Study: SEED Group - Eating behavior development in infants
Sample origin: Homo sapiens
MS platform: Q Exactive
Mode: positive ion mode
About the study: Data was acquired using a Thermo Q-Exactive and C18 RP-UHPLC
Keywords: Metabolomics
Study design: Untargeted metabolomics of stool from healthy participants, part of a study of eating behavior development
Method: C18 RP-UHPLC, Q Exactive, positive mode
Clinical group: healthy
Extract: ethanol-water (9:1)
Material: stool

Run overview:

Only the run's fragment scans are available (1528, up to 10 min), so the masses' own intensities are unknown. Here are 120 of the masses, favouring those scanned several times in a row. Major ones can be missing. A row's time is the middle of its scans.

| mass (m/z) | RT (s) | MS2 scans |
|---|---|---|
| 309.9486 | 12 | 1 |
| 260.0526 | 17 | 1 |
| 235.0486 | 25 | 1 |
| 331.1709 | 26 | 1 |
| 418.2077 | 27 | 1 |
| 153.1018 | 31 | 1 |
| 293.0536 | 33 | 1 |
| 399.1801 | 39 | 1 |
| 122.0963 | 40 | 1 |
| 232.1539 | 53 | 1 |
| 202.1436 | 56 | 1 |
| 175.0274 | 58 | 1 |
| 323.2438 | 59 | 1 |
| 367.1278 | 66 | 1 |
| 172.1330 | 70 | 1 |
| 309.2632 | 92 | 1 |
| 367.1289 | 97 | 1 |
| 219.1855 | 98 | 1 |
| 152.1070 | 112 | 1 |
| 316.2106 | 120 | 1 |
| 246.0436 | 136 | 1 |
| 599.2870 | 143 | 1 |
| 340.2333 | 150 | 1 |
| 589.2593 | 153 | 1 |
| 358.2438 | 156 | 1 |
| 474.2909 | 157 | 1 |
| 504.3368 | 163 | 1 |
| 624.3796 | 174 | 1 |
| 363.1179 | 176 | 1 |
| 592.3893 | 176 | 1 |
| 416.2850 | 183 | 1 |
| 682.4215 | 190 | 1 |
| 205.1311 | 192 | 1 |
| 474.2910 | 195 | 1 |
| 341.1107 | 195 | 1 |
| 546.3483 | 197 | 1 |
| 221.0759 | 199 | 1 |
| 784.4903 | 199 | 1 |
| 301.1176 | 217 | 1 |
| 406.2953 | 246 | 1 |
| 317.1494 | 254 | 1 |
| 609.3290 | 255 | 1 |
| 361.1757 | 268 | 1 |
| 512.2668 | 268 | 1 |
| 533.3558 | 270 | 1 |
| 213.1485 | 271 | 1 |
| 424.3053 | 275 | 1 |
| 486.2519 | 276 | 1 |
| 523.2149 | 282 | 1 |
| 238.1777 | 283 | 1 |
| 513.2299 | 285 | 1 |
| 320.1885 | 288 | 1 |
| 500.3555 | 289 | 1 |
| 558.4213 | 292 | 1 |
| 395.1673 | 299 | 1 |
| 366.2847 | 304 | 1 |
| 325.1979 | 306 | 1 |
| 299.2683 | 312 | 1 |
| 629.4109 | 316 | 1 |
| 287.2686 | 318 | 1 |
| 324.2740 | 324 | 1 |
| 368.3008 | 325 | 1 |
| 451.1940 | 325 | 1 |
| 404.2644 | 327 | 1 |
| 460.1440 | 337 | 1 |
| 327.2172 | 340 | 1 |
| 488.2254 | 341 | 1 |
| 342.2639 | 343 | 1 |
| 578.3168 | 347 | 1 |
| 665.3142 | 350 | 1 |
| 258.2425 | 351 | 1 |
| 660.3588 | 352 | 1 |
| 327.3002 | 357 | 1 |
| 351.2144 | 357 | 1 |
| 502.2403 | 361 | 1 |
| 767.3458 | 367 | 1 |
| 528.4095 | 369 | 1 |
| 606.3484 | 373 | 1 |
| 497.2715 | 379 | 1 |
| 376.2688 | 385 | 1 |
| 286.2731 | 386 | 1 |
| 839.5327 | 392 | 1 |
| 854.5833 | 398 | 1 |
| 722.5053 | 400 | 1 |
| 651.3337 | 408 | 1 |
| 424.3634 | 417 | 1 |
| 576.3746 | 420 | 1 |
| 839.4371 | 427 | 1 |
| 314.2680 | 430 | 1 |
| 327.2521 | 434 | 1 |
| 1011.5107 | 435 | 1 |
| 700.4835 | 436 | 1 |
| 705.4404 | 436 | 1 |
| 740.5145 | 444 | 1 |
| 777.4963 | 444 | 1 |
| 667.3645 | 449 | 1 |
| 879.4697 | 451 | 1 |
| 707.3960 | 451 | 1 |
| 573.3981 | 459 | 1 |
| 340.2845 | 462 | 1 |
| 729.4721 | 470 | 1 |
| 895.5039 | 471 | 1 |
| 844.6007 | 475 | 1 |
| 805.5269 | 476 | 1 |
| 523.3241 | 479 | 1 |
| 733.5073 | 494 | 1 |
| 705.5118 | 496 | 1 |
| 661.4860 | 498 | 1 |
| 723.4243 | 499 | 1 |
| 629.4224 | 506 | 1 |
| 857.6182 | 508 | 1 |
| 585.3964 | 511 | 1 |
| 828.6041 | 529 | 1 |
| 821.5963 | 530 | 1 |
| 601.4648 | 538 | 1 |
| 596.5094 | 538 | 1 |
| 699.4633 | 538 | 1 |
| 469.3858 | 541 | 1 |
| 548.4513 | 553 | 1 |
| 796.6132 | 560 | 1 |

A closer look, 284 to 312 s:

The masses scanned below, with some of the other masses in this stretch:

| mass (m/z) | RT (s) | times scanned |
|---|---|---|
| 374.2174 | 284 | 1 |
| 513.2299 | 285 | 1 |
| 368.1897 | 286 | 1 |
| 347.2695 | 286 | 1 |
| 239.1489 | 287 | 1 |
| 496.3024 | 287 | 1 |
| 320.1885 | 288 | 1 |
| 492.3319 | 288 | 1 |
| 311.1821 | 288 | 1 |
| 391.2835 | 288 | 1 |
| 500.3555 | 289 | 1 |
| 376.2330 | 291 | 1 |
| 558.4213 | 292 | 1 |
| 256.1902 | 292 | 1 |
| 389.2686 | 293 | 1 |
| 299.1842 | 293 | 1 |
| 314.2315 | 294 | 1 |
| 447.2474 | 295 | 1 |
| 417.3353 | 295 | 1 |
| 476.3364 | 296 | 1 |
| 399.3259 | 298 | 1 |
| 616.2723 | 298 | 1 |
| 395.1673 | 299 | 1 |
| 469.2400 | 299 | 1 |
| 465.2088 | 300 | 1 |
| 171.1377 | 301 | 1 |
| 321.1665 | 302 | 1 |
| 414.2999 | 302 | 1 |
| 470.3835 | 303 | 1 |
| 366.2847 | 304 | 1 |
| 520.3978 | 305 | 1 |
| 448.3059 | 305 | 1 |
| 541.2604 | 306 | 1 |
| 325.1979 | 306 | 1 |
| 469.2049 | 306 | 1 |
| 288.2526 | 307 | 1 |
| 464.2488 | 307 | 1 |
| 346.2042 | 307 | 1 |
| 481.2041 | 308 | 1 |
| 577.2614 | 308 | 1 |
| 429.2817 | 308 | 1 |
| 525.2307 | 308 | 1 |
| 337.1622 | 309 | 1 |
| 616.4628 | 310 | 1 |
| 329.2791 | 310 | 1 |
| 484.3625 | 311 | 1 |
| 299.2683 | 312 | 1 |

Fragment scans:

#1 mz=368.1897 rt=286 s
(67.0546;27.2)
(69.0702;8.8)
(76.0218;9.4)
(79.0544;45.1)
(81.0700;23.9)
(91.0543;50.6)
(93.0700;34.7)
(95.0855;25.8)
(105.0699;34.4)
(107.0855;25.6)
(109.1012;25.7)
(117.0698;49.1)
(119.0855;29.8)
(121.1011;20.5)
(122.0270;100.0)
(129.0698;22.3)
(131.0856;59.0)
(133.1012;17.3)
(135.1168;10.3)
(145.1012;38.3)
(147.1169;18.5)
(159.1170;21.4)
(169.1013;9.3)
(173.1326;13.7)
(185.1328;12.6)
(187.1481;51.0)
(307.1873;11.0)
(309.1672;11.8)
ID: Ion C19H30NO4S+, likely [M+H]+ of C19H29NO4S; structure open.
Assigned peaks: 187.1481: C14H19+; 185.1328: C14H17+; 173.1326: C13H17+; 169.1013: C13H13+; 159.1170: C12H15+; 147.1169: C11H15+; 145.1012: C11H13+; 135.1168: C10H15+; 131.0856: C10H11+; 129.0698: C10H9+; 122.0270: C3H8NO2S+; 121.1011: C9H13+; 119.0855: C9H11+; 117.0698: C9H9+; 109.1012: C8H13+; 107.0855: C8H11+; 105.0699: C8H9+; 95.0855: C7H11+; 93.0700: C7H9+; 91.0543: C7H7+; 81.0700: C6H9+; 79.0544: C6H7+; 76.0218: C2H6NS+; 69.0702: C5H9+; 67.0546: C5H7+

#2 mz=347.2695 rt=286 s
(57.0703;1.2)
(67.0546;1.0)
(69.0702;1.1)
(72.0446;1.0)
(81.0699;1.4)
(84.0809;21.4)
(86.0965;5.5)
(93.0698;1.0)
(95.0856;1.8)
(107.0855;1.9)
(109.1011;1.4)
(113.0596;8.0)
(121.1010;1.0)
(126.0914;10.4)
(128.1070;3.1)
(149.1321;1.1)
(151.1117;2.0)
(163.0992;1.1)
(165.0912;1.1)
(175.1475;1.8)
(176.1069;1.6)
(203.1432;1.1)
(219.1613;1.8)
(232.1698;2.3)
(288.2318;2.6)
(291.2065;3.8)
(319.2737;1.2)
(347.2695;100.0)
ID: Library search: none. Tentative formulas, best first: C21H35N2O2+ 0.55. The first would be C21H34N2O2 as [M+H]+. If C21H35N2O2+: fragment formulas: 319.2737 C20H35N2O+, 291.2065 C17H27N2O2+, 288.2318 C19H30NO+, 232.1698 C15H22NO+, 203.1432 C14H19O+, 176.1069 C11H14NO+, 175.1475 C13H19+, 165.0912 C10H13O2+, 151.1117 C10H15O+, 149.1321 C11H17+, 128.1070 C7H14NO+, 126.0914 C7H12NO+, 121.1010 C9H13+, 113.0596 C6H9O2+, 109.1011 C8H13+, 107.0855 C8H11+, 95.0856 C7H11+, 93.0698 C7H9+, 86.0965 C5H12N+, 84.0809 C5H10N+, 81.0699 C6H9+, 72.0446 C3H6NO+, 69.0702 C5H9+, 67.0546 C5H7+, 57.0703 C4H9+. Mass differences fit C4H8 to 291.2065.

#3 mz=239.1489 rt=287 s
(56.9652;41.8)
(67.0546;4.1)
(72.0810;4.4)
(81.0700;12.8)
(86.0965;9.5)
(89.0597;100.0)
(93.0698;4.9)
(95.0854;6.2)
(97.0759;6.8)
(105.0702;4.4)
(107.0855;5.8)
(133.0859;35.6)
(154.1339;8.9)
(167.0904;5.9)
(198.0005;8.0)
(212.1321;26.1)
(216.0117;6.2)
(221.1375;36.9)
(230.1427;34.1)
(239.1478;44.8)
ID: Ion C10H23O6+, likely [M+H]+ of C10H22O6; structure open.
Assigned peaks: 239.1478: C10H23O6+ precursor; 221.1375: C10H21O5+ loss of H2O; 167.0904: C6H15O5+ loss of C4H8O; 107.0855: C8H11+; 105.0702: C8H9+; 95.0854: C7H11+; 93.0698: C7H9+; 89.0597: C4H9O2+; 81.0700: C6H9+; 67.0546: C5H7+
Structure candidates for C10H22O6 [M+H]+, most likely first: pentaethylene glycol, OCCOCCOCCOCCOCCO, p=45%; not listed, p=55%

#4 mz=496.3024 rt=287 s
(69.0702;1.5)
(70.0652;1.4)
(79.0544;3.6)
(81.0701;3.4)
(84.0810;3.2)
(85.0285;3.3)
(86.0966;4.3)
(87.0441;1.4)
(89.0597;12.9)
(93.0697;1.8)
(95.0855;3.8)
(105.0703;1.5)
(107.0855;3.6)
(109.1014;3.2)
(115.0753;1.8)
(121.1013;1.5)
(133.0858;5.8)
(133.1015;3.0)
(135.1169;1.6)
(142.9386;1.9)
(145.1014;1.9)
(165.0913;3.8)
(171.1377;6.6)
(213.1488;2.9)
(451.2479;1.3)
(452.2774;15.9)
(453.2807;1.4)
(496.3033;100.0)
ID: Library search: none. Tentative formulas, best first: C23H47NO8P+ 0.43. By mass alone: 165.0913 C10H13O2+, 145.1014 C11H13+, 135.1169 C10H15+, 121.1013 C9H13+, 115.0753 C6H11O2+, 109.1014 C8H13+, 107.0855 C8H11+, 105.0703 C8H9+, 95.0855 C7H11+, 93.0697 C7H9+, 89.0597 C4H9O2+, 87.0441 C4H7O2+, 86.0966 C5H12N+, 85.0285 C4H5O2+, 84.0810 C5H10N+, 81.0701 C6H9+, 79.0544 C6H7+, 70.0652 C4H8N+, 69.0702 C5H9+. Possible markers: 89.0597 (polyethylene glycol unit), 86.0966 (leucine or isoleucine immonium), 84.0810 (lysine or pipecolate immonium).

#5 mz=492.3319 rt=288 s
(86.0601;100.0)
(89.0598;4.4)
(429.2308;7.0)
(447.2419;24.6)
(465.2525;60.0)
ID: Ion formula probably C28H46NO6+.
Assigned peaks: 86.0601: C4H8NO+

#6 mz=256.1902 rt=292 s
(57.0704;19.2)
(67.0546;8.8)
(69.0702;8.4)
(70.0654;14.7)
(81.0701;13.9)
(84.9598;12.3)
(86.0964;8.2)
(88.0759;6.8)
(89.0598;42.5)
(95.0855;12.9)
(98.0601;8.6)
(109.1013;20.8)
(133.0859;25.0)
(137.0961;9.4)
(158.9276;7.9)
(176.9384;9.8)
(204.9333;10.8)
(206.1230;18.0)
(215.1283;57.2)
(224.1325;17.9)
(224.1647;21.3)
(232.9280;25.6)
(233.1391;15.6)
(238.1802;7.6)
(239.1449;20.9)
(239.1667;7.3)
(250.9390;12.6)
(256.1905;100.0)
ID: Ion formula probably C14H26NO3+.
Assigned peaks: 256.1905: C14H26NO3+ precursor; 238.1802: C14H24NO2+ loss of H2O; 224.1647: C13H22NO2+ loss of CH4O; 137.0961: C9H13O+; 109.1013: C8H13+; 98.0601: C5H8NO+; 95.0855: C7H11+; 88.0759: C4H10NO+; 86.0964: C5H12N+; 81.0701: C6H9+; 70.0654: C4H8N+; 69.0702: C5H9+; 67.0546: C5H7+; 57.0704: C4H9+

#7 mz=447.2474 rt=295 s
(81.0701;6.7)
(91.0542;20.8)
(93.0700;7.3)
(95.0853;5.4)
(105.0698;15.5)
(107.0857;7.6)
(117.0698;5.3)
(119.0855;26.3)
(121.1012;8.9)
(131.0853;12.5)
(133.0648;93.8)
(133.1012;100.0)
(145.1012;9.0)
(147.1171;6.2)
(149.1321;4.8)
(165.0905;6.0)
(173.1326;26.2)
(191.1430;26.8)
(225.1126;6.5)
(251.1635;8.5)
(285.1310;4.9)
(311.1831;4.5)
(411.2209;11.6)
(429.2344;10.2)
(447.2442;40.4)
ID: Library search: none. Tentative formulas, best first: C24H35N2O6+ 0.36. By mass alone: 173.1326 C13H17+, 147.1171 C11H15+, 145.1012 C11H13+, 131.0853 C10H11+, 121.1012 C9H13+, 119.0855 C9H11+, 117.0698 C9H9+, 107.0857 C8H11+, 105.0698 C8H9+, 95.0853 C7H11+, 93.0700 C7H9+, 91.0542 C7H7+, 81.0701 C6H9+. Possible markers: 91.0542 (benzyl or tropylium).

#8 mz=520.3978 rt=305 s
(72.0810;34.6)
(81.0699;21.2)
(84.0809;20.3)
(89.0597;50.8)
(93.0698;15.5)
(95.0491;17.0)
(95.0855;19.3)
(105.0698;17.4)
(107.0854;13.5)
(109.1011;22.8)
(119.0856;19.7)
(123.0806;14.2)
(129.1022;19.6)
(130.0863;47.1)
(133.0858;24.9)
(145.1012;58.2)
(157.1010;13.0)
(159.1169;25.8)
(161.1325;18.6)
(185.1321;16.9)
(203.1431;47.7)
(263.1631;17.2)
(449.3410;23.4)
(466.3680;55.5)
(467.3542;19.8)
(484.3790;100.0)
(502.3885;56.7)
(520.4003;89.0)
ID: Ion formula probably C31H54NO5+.
Assigned peaks: 520.4003: C31H54NO5+ precursor; 502.3885: C31H52NO4+ loss of H2O; 484.3790: C31H50NO3+ loss of 2 H2O; 466.3680: C31H48NO2+ loss of 3 H2O; 449.3410: C31H45O2+; 263.1631: C16H23O3+; 203.1431: C14H19O+; 185.1321: C14H17+; 161.1325: C12H17+; 159.1169: C12H15+; 157.1010: C12H13+; 145.1012: C11H13+; 130.0863: C6H12NO2+; 123.0806: C8H11O+; 119.0856: C9H11+; 109.1011: C8H13+; 107.0854: C8H11+; 105.0698: C8H9+; 95.0855: C7H11+; 95.0491: C6H7O+; 93.0698: C7H9+; 84.0809: C5H10N+; 81.0699: C6H9+; 72.0810: C4H10N+

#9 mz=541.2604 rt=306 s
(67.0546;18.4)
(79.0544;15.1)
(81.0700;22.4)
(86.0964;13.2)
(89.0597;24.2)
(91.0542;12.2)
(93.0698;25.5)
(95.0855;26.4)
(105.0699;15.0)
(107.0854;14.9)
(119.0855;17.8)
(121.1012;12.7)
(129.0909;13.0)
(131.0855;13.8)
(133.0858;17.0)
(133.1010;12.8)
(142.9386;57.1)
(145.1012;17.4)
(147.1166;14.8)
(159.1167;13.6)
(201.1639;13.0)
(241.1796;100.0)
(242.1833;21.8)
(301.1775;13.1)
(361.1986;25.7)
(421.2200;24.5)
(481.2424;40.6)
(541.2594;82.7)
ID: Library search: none. Formula: undetermined. Mass differences fit C6H12O6 to 361.1986. By mass alone: 159.1167 C12H15+, 147.1166 C11H15+, 145.1012 C11H13+, 131.0855 C10H11+, 129.0909 C7H13O2+, 121.1012 C9H13+, 119.0855 C9H11+, 107.0854 C8H11+, 105.0699 C8H9+, 95.0855 C7H11+, 93.0698 C7H9+, 91.0542 C7H7+, 89.0597 C4H9O2+, 86.0964 C5H12N+, 81.0700 C6H9+, 79.0544 C6H7+, 67.0546 C5H7+. Possible markers: 89.0597 (polyethylene glycol unit).

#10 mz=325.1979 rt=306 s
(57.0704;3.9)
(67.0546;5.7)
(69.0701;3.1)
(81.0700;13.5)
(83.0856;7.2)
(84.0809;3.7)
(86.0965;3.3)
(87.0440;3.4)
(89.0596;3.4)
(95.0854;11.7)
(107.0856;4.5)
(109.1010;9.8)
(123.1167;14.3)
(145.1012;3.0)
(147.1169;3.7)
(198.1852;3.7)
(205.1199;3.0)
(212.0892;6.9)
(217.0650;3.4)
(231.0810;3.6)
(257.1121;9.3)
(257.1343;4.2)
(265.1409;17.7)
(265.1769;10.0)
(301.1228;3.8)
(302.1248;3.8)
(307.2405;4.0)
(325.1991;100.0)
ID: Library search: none. Formula: undetermined. Mass differences fit C2H4O2 to 265.1769. By mass alone: 147.1169 C11H15+, 145.1012 C11H13+, 123.1167 C9H15+, 109.1010 C8H13+, 107.0856 C8H11+, 95.0854 C7H11+, 89.0596 C4H9O2+, 87.0440 C4H7O2+, 86.0965 C5H12N+, 84.0809 C5H10N+, 83.0856 C6H11+, 81.0700 C6H9+, 69.0701 C5H9+, 67.0546 C5H7+, 57.0704 C4H9+. Possible markers: 89.0596 (polyethylene glycol unit), 86.0965 (leucine or isoleucine immonium), 84.0809 (lysine or pipecolate immonium).

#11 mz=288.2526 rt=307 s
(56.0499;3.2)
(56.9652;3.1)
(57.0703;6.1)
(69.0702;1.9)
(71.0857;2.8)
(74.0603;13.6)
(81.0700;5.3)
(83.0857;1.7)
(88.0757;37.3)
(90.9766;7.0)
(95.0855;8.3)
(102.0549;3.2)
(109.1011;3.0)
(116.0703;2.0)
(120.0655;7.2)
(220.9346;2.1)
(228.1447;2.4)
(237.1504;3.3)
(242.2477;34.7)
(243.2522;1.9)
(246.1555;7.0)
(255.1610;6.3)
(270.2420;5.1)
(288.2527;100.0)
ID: Ion C16H34NO3+, likely [M+H]+ of C16H33NO3; structure open. Class: Carboxylic acids and derivatives.
Assigned peaks: 288.2527: C16H34NO3+ precursor; 270.2420: C16H32NO2+ loss of H2O; 242.2477: C15H32NO+ loss of CH2O2; 120.0655: C4H10NO3+; 116.0703: C5H10NO2+; 109.1011: C8H13+; 102.0549: C4H8NO2+; 95.0855: C7H11+; 88.0757: C4H10NO+; 83.0857: C6H11+; 81.0700: C6H9+; 74.0603: C3H8NO+; 71.0857: C5H11+; 69.0702: C5H9+; 57.0703: C4H9+; 56.0499: C3H6N+
Structure candidates for C16H33NO3 [M+H]+, most likely first: 2-[dodecyl(2-hydroxyethyl)amino]acetic acid, CCCCCCCCCCCCN(CCO)CC(=O)O, p=25%; not listed, p=75%

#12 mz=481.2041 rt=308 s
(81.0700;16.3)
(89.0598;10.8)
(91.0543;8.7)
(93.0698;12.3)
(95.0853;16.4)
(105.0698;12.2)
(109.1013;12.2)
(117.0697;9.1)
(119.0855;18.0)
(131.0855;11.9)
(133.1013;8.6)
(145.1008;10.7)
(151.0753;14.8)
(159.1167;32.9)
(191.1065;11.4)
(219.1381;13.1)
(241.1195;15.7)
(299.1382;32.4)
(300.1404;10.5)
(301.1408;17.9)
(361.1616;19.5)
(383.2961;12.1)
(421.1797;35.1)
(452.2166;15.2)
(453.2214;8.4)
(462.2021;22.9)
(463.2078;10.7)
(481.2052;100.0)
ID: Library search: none. Formula: undetermined. Mass differences fit C6H12O6 to 301.1408. By mass alone: 159.1167 C12H15+, 145.1008 C11H13+, 131.0855 C10H11+, 119.0855 C9H11+, 117.0697 C9H9+, 109.1013 C8H13+, 105.0698 C8H9+, 95.0853 C7H11+, 93.0698 C7H9+, 91.0543 C7H7+, 89.0598 C4H9O2+, 81.0700 C6H9+. Possible markers: 91.0543 (benzyl or tropylium), 89.0598 (polyethylene glycol unit).

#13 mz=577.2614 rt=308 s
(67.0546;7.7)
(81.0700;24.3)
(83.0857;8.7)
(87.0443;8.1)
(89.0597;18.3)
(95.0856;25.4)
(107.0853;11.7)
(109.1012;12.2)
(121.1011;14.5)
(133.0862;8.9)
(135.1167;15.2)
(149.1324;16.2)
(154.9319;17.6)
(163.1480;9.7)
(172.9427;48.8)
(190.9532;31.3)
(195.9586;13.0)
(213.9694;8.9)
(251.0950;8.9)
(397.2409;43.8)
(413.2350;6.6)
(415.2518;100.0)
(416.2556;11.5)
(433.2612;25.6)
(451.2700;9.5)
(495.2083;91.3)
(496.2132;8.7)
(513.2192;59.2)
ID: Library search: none. Formula: undetermined. By mass alone: 163.1480 C12H19+, 149.1324 C11H17+, 135.1167 C10H15+, 121.1011 C9H13+, 109.1012 C8H13+, 107.0853 C8H11+, 95.0856 C7H11+, 89.0597 C4H9O2+, 87.0443 C4H7O2+, 83.0857 C6H11+, 81.0700 C6H9+, 67.0546 C5H7+. Possible markers: 89.0597 (polyethylene glycol unit).

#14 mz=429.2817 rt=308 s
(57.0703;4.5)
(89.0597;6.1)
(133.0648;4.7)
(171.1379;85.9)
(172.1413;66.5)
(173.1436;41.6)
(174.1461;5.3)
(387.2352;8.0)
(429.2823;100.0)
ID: Ion formula probably C21H42NaO7+. This ion alone may not settle the call.

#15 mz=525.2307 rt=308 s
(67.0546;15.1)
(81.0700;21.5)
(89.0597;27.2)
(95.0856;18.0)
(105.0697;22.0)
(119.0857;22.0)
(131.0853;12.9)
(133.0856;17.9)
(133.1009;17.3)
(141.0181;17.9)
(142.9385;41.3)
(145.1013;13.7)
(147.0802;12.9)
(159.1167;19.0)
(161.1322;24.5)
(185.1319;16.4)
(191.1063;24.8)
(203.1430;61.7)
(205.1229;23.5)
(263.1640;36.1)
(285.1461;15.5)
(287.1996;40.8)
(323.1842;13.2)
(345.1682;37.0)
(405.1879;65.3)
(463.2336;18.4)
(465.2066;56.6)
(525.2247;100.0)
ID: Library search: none. Tentative formulas, best first: C21H37N2O13+ 0.21. Mass differences fit C6H12O6 to 345.1682. By mass alone: 161.1322 C12H17+, 159.1167 C12H15+, 145.1013 C11H13+, 131.0853 C10H11+, 119.0857 C9H11+, 105.0697 C8H9+, 95.0856 C7H11+, 89.0597 C4H9O2+, 81.0700 C6H9+, 67.0546 C5H7+. Possible markers: 89.0597 (polyethylene glycol unit).

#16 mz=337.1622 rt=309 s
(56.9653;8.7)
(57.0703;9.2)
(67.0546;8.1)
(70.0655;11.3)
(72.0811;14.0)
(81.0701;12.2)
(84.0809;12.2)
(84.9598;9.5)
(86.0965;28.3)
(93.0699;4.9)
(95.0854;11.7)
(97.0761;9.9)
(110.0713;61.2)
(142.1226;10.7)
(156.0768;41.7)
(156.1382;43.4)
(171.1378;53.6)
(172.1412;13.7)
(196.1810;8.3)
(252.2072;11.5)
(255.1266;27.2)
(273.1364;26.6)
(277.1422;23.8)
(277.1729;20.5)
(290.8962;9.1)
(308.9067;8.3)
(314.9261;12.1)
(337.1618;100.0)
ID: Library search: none. Formula: undetermined. Mass differences fit C2H4O2 to 277.1422. By mass alone: 171.1378 C10H19O2+, 156.1382 C9H18NO+, 156.0768 C6H10N3O2+, 142.1226 C8H16NO+, 110.0713 C5H8N3+, 97.0761 C5H9N2+, 95.0854 C7H11+, 93.0699 C7H9+, 86.0965 C5H12N+, 84.0809 C5H10N+, 81.0701 C6H9+, 72.0811 C4H10N+, 70.0655 C4H8N+, 67.0546 C5H7+, 57.0703 C4H9+. Possible markers: 110.0713 (histidine immonium), 86.0965 (leucine or isoleucine immonium), 84.0809 (lysine or pipecolate immonium).

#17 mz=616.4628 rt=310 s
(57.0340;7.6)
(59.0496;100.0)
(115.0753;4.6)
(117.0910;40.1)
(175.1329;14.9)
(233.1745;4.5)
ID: Likely PPG (10), CC(O)COC(C)COC(C)COC(C)COC(C)COC(C)COC(C)COC(C)COC(C)COC(C)CO (C30H62O11, [M+NH4]+).
Assigned peaks: 233.1745: C12H25O4+; 175.1329: C9H19O3+; 117.0910: C6H13O2+; 115.0753: C6H11O2+; 59.0496: C3H7O+; 57.0340: C3H5O+
Structure candidates for C30H62O11 [M+NH4]+, most likely first: PPG (10), CC(O)COC(C)COC(C)COC(C)COC(C)COC(C)COC(C)COC(C)COC(C)COC(C)CO, p=81%; CC(O)COC(C)COC(C)COC(C)COC(C)COCC(C)OCC(C)OCC(C)OCC(C)OCC(C)O, p=6%; not listed, p=13%

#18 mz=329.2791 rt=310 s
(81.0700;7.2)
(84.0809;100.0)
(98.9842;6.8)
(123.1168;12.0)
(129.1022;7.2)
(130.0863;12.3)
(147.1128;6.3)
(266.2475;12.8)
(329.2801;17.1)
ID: [M+H]+ of C18H36N2O3. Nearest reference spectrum Lauroyl Lysine, C(CCNC(=O)CCCCCCCCCCC)CC(N)C(=O)O; the fit is partial, so an isomer is as likely. The isomer Lys-C12:0 fits about as well.
Assigned peaks: 329.2801: C18H37N2O3+ precursor; 266.2475: C17H32NO+ loss of CH5NO2; 147.1128: C6H15N2O2+; 130.0863: C6H12NO2+; 129.1022: C6H13N2O+; 84.0809: C5H10N+

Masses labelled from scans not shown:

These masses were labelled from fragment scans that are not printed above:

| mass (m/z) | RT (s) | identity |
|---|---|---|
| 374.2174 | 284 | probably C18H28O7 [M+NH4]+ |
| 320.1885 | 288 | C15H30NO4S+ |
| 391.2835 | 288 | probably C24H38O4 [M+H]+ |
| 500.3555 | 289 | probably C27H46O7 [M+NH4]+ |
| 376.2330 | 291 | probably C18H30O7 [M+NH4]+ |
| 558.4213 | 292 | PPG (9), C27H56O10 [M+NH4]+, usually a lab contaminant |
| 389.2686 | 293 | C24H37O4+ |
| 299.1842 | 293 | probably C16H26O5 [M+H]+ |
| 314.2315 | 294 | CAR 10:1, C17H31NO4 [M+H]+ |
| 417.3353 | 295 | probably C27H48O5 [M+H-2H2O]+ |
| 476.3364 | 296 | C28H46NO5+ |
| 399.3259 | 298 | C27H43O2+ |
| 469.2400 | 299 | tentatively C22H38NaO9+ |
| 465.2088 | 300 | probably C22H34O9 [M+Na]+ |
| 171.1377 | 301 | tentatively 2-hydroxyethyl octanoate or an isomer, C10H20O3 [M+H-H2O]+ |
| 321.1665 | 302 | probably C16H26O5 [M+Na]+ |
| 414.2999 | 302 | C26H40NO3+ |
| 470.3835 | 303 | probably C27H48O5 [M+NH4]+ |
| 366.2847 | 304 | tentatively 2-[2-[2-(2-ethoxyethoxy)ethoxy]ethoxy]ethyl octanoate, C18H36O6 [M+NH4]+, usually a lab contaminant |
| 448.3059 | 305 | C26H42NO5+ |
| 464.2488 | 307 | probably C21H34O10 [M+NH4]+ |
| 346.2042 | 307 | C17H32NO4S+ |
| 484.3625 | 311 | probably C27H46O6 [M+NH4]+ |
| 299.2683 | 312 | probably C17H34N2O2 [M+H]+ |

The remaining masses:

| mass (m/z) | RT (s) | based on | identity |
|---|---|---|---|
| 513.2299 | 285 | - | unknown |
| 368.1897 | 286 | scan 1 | probably C19H29NO4S [M+H]+ |
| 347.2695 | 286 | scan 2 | unknown |
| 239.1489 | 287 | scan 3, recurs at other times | probably C10H22O6 [M+H]+ (perhaps background, or a peak's tail) |
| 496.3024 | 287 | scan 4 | unknown |
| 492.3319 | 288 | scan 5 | tentatively C28H46NO6+ |
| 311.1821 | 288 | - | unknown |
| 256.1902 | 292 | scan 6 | tentatively C14H26NO3+ |
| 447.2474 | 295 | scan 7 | unknown |
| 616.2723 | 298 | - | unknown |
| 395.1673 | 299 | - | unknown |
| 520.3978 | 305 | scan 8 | tentatively C31H54NO5+ |
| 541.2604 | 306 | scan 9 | unknown |
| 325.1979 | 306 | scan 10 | unknown |
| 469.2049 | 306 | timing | probably [M+Na]+ of the molecule that gives 464.2488 (C21H34O10) |
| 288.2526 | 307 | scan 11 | probably C16H33NO3 [M+H]+ |
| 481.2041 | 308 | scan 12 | unknown |
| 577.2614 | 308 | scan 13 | unknown |
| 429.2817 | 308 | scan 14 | tentatively C21H42NaO7+ |
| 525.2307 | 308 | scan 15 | unknown |
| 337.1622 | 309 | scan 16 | unknown |
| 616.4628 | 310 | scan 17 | likely PPG (10), C30H62O11 [M+NH4]+, usually a lab contaminant |
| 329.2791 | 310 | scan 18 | tentatively Lauroyl Lysine or an isomer, C18H36N2O3 [M+H]+ |

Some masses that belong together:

- At 307 s, 2 masses probably come from one molecule, C21H34O10: 464.2488 [M+NH4]+ and 469.2049 [M+Na]+.